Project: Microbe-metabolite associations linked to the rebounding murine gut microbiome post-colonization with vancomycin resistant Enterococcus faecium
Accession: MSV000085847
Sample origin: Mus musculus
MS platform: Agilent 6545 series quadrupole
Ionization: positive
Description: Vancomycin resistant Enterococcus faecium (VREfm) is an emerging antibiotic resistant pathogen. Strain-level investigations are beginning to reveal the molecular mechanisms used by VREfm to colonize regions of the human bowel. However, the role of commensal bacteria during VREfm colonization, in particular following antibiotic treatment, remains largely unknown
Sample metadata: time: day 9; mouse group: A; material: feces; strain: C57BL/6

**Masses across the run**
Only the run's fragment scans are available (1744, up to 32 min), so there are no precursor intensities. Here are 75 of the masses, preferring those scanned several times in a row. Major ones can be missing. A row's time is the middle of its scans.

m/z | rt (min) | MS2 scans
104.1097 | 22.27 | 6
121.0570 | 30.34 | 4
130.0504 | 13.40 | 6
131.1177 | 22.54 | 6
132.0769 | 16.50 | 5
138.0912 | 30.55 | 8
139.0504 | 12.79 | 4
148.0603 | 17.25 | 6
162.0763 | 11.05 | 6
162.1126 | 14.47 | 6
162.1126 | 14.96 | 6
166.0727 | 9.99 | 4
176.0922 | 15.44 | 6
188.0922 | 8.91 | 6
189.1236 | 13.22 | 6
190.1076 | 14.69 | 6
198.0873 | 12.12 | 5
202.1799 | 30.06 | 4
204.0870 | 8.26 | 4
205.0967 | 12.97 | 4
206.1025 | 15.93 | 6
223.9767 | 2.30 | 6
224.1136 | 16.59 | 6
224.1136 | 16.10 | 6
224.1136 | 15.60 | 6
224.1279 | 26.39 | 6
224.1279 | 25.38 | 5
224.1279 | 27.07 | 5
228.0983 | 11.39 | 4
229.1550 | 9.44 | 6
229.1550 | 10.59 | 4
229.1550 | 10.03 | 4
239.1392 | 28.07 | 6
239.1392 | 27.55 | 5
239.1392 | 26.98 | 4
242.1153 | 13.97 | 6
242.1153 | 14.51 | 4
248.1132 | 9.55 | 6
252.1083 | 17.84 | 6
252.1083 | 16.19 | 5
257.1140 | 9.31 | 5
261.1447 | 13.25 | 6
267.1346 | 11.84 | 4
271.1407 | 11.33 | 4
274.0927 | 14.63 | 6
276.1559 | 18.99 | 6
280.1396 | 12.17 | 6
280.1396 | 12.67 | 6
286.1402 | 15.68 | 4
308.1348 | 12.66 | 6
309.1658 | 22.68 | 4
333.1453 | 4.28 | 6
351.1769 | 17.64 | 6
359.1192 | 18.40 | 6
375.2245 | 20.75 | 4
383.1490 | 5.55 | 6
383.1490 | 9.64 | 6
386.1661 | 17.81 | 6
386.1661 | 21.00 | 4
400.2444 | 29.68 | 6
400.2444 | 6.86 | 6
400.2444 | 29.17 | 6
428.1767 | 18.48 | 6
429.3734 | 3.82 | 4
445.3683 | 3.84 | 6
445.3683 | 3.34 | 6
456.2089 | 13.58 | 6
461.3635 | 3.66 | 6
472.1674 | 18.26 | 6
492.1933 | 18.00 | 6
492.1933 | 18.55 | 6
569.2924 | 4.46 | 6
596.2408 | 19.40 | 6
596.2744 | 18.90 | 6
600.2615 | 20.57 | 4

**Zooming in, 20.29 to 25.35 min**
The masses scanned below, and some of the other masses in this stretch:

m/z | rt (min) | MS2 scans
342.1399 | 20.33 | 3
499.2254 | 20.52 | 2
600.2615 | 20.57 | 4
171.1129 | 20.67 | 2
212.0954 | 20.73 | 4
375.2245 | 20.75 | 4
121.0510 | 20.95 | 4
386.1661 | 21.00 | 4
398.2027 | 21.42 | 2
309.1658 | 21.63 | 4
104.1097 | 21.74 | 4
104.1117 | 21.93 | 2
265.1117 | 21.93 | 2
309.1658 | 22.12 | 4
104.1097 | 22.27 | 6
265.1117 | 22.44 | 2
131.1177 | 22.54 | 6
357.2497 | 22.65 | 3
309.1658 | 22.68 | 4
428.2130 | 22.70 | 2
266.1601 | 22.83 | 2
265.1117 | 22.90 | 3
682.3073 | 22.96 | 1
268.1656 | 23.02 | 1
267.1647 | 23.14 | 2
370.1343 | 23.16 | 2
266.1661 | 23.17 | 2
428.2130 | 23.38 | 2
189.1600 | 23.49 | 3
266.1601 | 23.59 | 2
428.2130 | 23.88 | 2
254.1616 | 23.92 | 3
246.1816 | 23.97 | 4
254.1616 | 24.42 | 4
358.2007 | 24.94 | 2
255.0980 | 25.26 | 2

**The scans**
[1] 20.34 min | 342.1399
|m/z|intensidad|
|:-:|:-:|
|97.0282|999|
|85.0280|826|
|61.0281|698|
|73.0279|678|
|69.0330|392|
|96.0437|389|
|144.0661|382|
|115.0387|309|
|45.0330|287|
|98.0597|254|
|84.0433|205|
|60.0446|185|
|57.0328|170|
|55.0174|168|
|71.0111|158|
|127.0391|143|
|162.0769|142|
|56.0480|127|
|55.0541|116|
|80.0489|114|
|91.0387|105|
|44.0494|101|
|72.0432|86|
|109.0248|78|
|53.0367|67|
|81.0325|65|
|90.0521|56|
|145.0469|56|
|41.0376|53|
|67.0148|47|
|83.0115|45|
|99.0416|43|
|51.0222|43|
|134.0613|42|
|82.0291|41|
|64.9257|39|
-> C12H24NO10+; most likely C12H23NO10 as [M+H]+. No structure assigned. Estimated probability 0.97.
Fragment ions: 41.0376 C3H5+; 44.0494 C2H6N+; 45.0330 C2H5O+; 51.0222 C4H3+; 55.0174 C3H3O+; 55.0541 C4H7+; 57.0328 C3H5O+; 60.0446 C2H6NO+; 61.0281 C2H5O2+; 69.0330 C4H5O+; 72.0432 C3H6NO+; 73.0279 C3H5O2+; 80.0489 C5H6N+; 81.0325 C5H5O+; 82.0291 C4H4NO+; 84.0433 C4H6NO+; 85.0280 C4H5O2+; 91.0387 C3H7O3+; 96.0437 C5H6NO+; 97.0282 C5H5O2+; 98.0597 C5H8NO+; 115.0387 C5H7O3+; 127.0391 C6H7O3+; 144.0661 C6H10NO3+ (loss of C6H14O7)
Ranked candidates for C12H23NO10 [M+H]+: Trehalosamine, NC1C(OC2OC(CO)C(O)C(O)C2O)OC(CO)C(O)C1O, p=8%; 3-trehalosamine, NC1C(O)C(CO)OC(OC2OC(CO)C(O)C(O)C2O)C1O, p=5%; NC1C(OC2(CO)OC(CO)C(O)C2O)OC(CO)C(O)C1O, p=5%; NCC1(OC2OC(CO)C(O)C(O)C2O)OC(CO)C(O)C1O, p=5%; none of these, p=77%

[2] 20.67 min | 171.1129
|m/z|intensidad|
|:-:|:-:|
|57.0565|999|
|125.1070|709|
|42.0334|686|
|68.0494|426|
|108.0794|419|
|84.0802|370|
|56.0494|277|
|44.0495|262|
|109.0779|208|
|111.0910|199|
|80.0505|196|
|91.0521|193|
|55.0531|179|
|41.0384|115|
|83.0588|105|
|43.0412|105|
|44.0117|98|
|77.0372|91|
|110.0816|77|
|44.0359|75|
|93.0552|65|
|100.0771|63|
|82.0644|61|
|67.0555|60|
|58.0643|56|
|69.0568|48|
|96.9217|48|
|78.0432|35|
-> The ion is C8H15N2O2+. Estimated probability 0.99.
Fragment ions: 41.0384 C3H5+ (loss of C5H10N2O2); 42.0334 C2H4N+ (loss of C6H11NO2); 44.0495 C2H6N+ (loss of C6H9NO2); 56.0494 C3H6N+ (loss of C5H9NO2); 58.0643 C3H8N+ (loss of C5H7NO2); 68.0494 C4H6N+ (loss of C4H9NO2); 82.0644 C5H8N+ (loss of C3H7NO2); 84.0802 C5H10N+ (loss of C3H5NO2); 111.0910 C6H11N2+ (loss of C2H4O2); 125.1070 C7H13N2+ (loss of CH2O2)

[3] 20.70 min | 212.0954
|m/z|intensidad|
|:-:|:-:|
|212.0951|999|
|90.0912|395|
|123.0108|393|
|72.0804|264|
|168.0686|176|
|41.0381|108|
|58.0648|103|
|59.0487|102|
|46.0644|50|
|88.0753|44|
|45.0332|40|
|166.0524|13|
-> The ion is C7H18NO4S+. Estimated probability 1.00.
Fragment ions: 41.0381 C3H5+; 45.0332 C2H5O+ (loss of C5H13NO3S); 46.0644 C2H8N+ (loss of C5H10O4S); 58.0648 C3H8N+ (loss of C4H10O4S); 59.0487 C3H7O+ (loss of C4H11NO3S); 72.0804 C4H10N+ (loss of C3H8O4S); 88.0753 C4H10NO+ (loss of C3H8O3S); 90.0912 C4H12NO+ (loss of C3H6O3S); 123.0108 C3H7O3S+ (loss of C4H11NO); 168.0686 C5H14NO3S+ (loss of C2H4O); 212.0951 precursor

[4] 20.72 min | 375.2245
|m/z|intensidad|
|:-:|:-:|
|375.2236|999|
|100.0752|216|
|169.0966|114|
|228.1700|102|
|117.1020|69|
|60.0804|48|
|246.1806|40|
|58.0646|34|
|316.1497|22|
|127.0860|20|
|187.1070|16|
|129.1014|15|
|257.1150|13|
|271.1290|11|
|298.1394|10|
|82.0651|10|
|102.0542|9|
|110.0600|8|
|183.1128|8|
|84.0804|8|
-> The ion is C16H31N4O6+. Estimated probability 0.93.
Fragment ions: 58.0646 C3H8N+; 60.0804 C3H10N+; 82.0651 C5H8N+; 100.0752 C5H10NO+; 102.0542 C4H8NO2+; 117.1020 C5H13N2O+; 127.0860 C6H11N2O+; 129.1014 C6H13N2O+; 169.0966 C8H13N2O2+; 187.1070 C8H15N2O3+ (loss of C8H16N2O3); 228.1700 C11H22N3O2+ (loss of C5H9NO4); 246.1806 C11H24N3O3+ (loss of C5H7NO3); 271.1290 C12H19N2O5+ (loss of C4H12N2O); 298.1394 C13H20N3O5+; 316.1497 C13H22N3O6+ (loss of C3H9N); 375.2236 precursor

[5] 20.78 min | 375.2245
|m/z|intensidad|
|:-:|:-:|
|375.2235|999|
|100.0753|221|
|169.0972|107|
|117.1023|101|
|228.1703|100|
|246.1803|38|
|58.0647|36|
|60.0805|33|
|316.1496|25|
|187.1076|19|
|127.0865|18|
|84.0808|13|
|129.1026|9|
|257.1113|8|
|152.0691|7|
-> The ion is C16H31N4O6+. Estimated probability 0.93. Likely class: Carboxylic acids and derivatives.
Fragment ions: 58.0647 C3H8N+; 60.0805 C3H10N+; 84.0808 C5H10N+; 100.0753 C5H10NO+; 117.1023 C5H13N2O+; 127.0865 C6H11N2O+; 129.1026 C6H13N2O+; 169.0972 C8H13N2O2+; 187.1076 C8H15N2O3+ (loss of C8H16N2O3); 228.1703 C11H22N3O2+ (loss of C5H9NO4); 246.1803 C11H24N3O3+ (loss of C5H7NO3); 316.1496 C13H22N3O6+ (loss of C3H9N); 375.2235 precursor

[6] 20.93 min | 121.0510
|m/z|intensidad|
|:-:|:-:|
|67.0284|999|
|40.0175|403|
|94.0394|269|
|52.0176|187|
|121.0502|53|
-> Neutral formula C5H4N4 ([M+H]+); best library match Purine, SMILES c1ncc2nc[nH]c2n1.
Fragment ions: 40.0175 C2H2N+ (loss of C3H3N3); 52.0176 C3H2N+ (loss of C2H3N3); 67.0284 C3H3N2+ (loss of C2H2N2); 94.0394 C4H4N3+ (loss of HCN); 121.0502 precursor

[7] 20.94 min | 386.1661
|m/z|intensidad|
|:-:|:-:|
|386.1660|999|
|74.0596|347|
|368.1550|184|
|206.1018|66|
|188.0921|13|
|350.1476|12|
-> C14H28NO11+; most likely C14H27NO11 as [M+H]+. No structure assigned. Estimated probability 0.93.
Fragment ions: 74.0596 C3H8NO+; 206.1018 C8H16NO5+ (loss of C6H12O6); 368.1550 C14H26NO10+ (loss of H2O); 386.1660 precursor
Ranked candidates for C14H27NO11 [M+H]+: OCCNCC1(O)OCC(O)C(OC2OC(CO)C(O)C(O)C2O)C1O (in silico), p=17%; OCCNCC1(O)OCC(O)C(O)C1OC1OC(CO)C(O)C(O)C1O (in silico), p=3%; none of these, p=80%

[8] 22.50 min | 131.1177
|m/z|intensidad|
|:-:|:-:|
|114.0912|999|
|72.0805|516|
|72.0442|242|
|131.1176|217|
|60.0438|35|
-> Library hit: N-acetylputrescine; C6H14N2O; [M+H]+; CC(O)=NCCCCN.
Fragment ions: 60.0438 C2H6NO+ (loss of C4H9N); 72.0442 C3H6NO+ (loss of C3H9N); 72.0805 C4H10N+ (piece *CCCCN); 114.0912 C6H12NO+ (loss of NH3); 131.1176 precursor

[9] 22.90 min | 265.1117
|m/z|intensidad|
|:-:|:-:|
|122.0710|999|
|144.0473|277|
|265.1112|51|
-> The ion is C12H17N4OS+. Estimated probability 1.00.
Fragment ions: 122.0710 C6H8N3+ (loss of C6H9NOS); 144.0473 C6H10NOS+ (loss of C6H7N3); 265.1112 precursor

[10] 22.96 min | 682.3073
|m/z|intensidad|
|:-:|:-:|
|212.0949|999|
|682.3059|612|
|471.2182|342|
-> Candidate ion formulas, none certain: C37H50NO7P2+, score 0.08.

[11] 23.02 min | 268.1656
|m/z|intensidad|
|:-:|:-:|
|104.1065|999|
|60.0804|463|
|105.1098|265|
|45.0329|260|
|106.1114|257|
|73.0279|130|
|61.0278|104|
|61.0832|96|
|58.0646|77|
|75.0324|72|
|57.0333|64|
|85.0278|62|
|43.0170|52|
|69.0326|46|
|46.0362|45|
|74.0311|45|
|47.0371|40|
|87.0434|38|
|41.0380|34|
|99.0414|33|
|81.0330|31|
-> Losses from the precursor: C6H10O5 to 106.1114. By mass alone: 104.1065 C5H14NO+, 85.0278 C4H5O2+, 73.0279 C3H5O2+, 61.0278 C2H5O2+, 60.0804 C3H10N+, 58.0646 C3H8N+, 57.0333 C3H5O+, 45.0329 C2H5O+. Possible markers: 104.1065 (choline). Candidate ion formulas, none certain: C13H22N3O3+, score 0.47.

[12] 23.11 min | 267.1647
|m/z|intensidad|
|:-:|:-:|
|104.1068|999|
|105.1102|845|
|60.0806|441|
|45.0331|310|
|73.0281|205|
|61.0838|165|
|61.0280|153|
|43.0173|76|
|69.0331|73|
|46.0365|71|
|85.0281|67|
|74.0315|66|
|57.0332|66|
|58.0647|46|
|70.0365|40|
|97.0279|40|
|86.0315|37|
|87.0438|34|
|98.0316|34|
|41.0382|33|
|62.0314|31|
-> By mass alone: 104.1068 C5H14NO+, 61.0280 C2H5O2+, 60.0806 C3H10N+, 57.0332 C3H5O+, 45.0331 C2H5O+, 43.0173 C2H3O+. Possible markers: 104.1068 (choline).

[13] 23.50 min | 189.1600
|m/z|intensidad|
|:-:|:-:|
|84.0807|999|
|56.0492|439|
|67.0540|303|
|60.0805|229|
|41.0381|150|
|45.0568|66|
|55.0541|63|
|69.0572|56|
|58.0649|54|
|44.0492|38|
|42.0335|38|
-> C9H20N2O2, seen as [M+H]+. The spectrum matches Nepsilon,nepsilon,nepsilon-trimethyllysine, C[N+](C)(C)CCCCC(N)C(=O)[O-] (MSI level 2).
Fragment ions: 41.0381 C3H5+ (loss of C6H16N2O2); 42.0335 C2H4N+ (loss of C7H17NO2); 44.0492 C2H6N+ (loss of C7H15NO2); 55.0541 C4H7+ (loss of C5H14N2O2); 56.0492 C3H6N+ (loss of C6H15NO2); 58.0649 C3H8N+ dimethyliminium; 60.0805 C3H10N+ protonated trimethylamine; 67.0540 C5H7+; 84.0807 C5H10N+ (loss of C4H11NO2)

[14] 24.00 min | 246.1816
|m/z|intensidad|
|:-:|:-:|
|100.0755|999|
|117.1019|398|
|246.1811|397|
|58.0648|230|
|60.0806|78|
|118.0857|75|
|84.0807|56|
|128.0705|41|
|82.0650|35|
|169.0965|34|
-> C11H24N3O3+; most likely C11H24N3O3 as [M]+. No structure assigned. Estimated probability 0.71.
Fragment ions: 58.0648 C3H8N+ (loss of C8H16N2O3); 60.0806 C3H10N+ (loss of C8H14N2O3); 84.0807 C5H10N+ (loss of C6H14N2O3); 100.0755 C5H10NO+ (loss of C6H14N2O2); 117.1019 C5H13N2O+ (loss of C6H11NO2); 118.0857 C5H12NO2+ (loss of C6H12N2O); 128.0705 C6H10NO2+ (loss of C5H14N2O); 246.1811 precursor
Ranked candidates for C11H24N3O3 [M]+: C[N+](C)(C)CC(=O)NCCCCC(N)C(=O)O, p=22%; C[N+](C)(C)CC(=O)NC(CCCCN)C(=O)O (in silico), p=12%; none of these, p=66%

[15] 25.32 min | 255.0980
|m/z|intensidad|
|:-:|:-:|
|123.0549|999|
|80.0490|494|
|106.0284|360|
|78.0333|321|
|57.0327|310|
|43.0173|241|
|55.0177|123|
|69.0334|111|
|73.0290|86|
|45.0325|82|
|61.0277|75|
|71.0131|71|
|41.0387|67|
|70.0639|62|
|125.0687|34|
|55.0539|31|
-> [M]+ of Nicotinamide riboside (C11H15N2O5); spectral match. NC(=O)c1ccc[n+](C2OC(CO)C(O)C2O)c1.
Fragment ions: 55.0177 C3H3O+; 57.0327 C3H5O+ (loss of C8H10N2O4); 61.0277 C2H5O2+ (loss of C9H10N2O3); 69.0334 C4H5O+ (loss of C7H10N2O4); 71.0131 C3H3O2+ (loss of C8H12N2O3); 73.0290 C3H5O2+ (loss of C8H10N2O3); 78.0333 C5H4N+ (loss of C6H11NO5); 80.0490 C5H6N+ (loss of C6H9NO5); 106.0284 C6H4NO+ (loss of C5H11NO4); 123.0549 C6H7N2O+ (loss of C5H8O4)

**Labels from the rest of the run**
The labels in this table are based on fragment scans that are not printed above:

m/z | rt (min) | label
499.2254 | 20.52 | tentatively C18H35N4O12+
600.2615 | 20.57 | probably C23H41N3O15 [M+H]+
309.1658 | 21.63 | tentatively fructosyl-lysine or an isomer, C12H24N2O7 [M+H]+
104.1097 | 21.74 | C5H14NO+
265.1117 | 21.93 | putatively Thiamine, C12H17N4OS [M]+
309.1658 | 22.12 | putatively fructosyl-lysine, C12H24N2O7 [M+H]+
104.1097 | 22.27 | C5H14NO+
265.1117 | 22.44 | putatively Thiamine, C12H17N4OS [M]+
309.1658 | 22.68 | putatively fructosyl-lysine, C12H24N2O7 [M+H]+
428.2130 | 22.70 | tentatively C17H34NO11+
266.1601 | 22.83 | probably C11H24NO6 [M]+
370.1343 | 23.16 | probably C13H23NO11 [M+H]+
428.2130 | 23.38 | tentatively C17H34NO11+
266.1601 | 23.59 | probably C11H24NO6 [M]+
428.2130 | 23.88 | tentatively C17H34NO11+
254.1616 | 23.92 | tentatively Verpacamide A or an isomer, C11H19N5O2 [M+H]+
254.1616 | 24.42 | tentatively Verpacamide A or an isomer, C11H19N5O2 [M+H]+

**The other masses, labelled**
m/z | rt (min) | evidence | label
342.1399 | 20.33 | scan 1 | probably C12H23NO10 [M+H]+
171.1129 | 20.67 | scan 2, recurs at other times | C8H15N2O2+ (perhaps background, or a peak's tail)
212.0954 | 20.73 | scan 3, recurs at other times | C7H18NO4S+ (perhaps background, or a peak's tail)
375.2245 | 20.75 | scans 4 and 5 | C16H31N4O6+
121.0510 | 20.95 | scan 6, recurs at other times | putatively Purine, C5H4N4 [M+H]+ (perhaps background, or a peak's tail)
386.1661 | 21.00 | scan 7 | probably C14H27NO11 [M+H]+
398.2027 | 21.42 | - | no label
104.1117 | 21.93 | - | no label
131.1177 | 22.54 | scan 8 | putatively N-acetylputrescine, C6H14N2O [M+H]+
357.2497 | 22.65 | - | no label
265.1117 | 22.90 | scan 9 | C12H17N4OS+
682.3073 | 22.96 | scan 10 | no label
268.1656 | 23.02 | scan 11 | no label
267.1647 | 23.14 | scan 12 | no label
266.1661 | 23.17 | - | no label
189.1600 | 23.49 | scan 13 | putatively Nepsilon,nepsilon,nepsilon-trimethyllysine, C9H20N2O2 [M+H]+
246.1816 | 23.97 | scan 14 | probably C11H24N3O3 [M]+
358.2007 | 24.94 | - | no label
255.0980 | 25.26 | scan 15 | putatively Nicotinamide riboside, C11H15N2O5 [M]+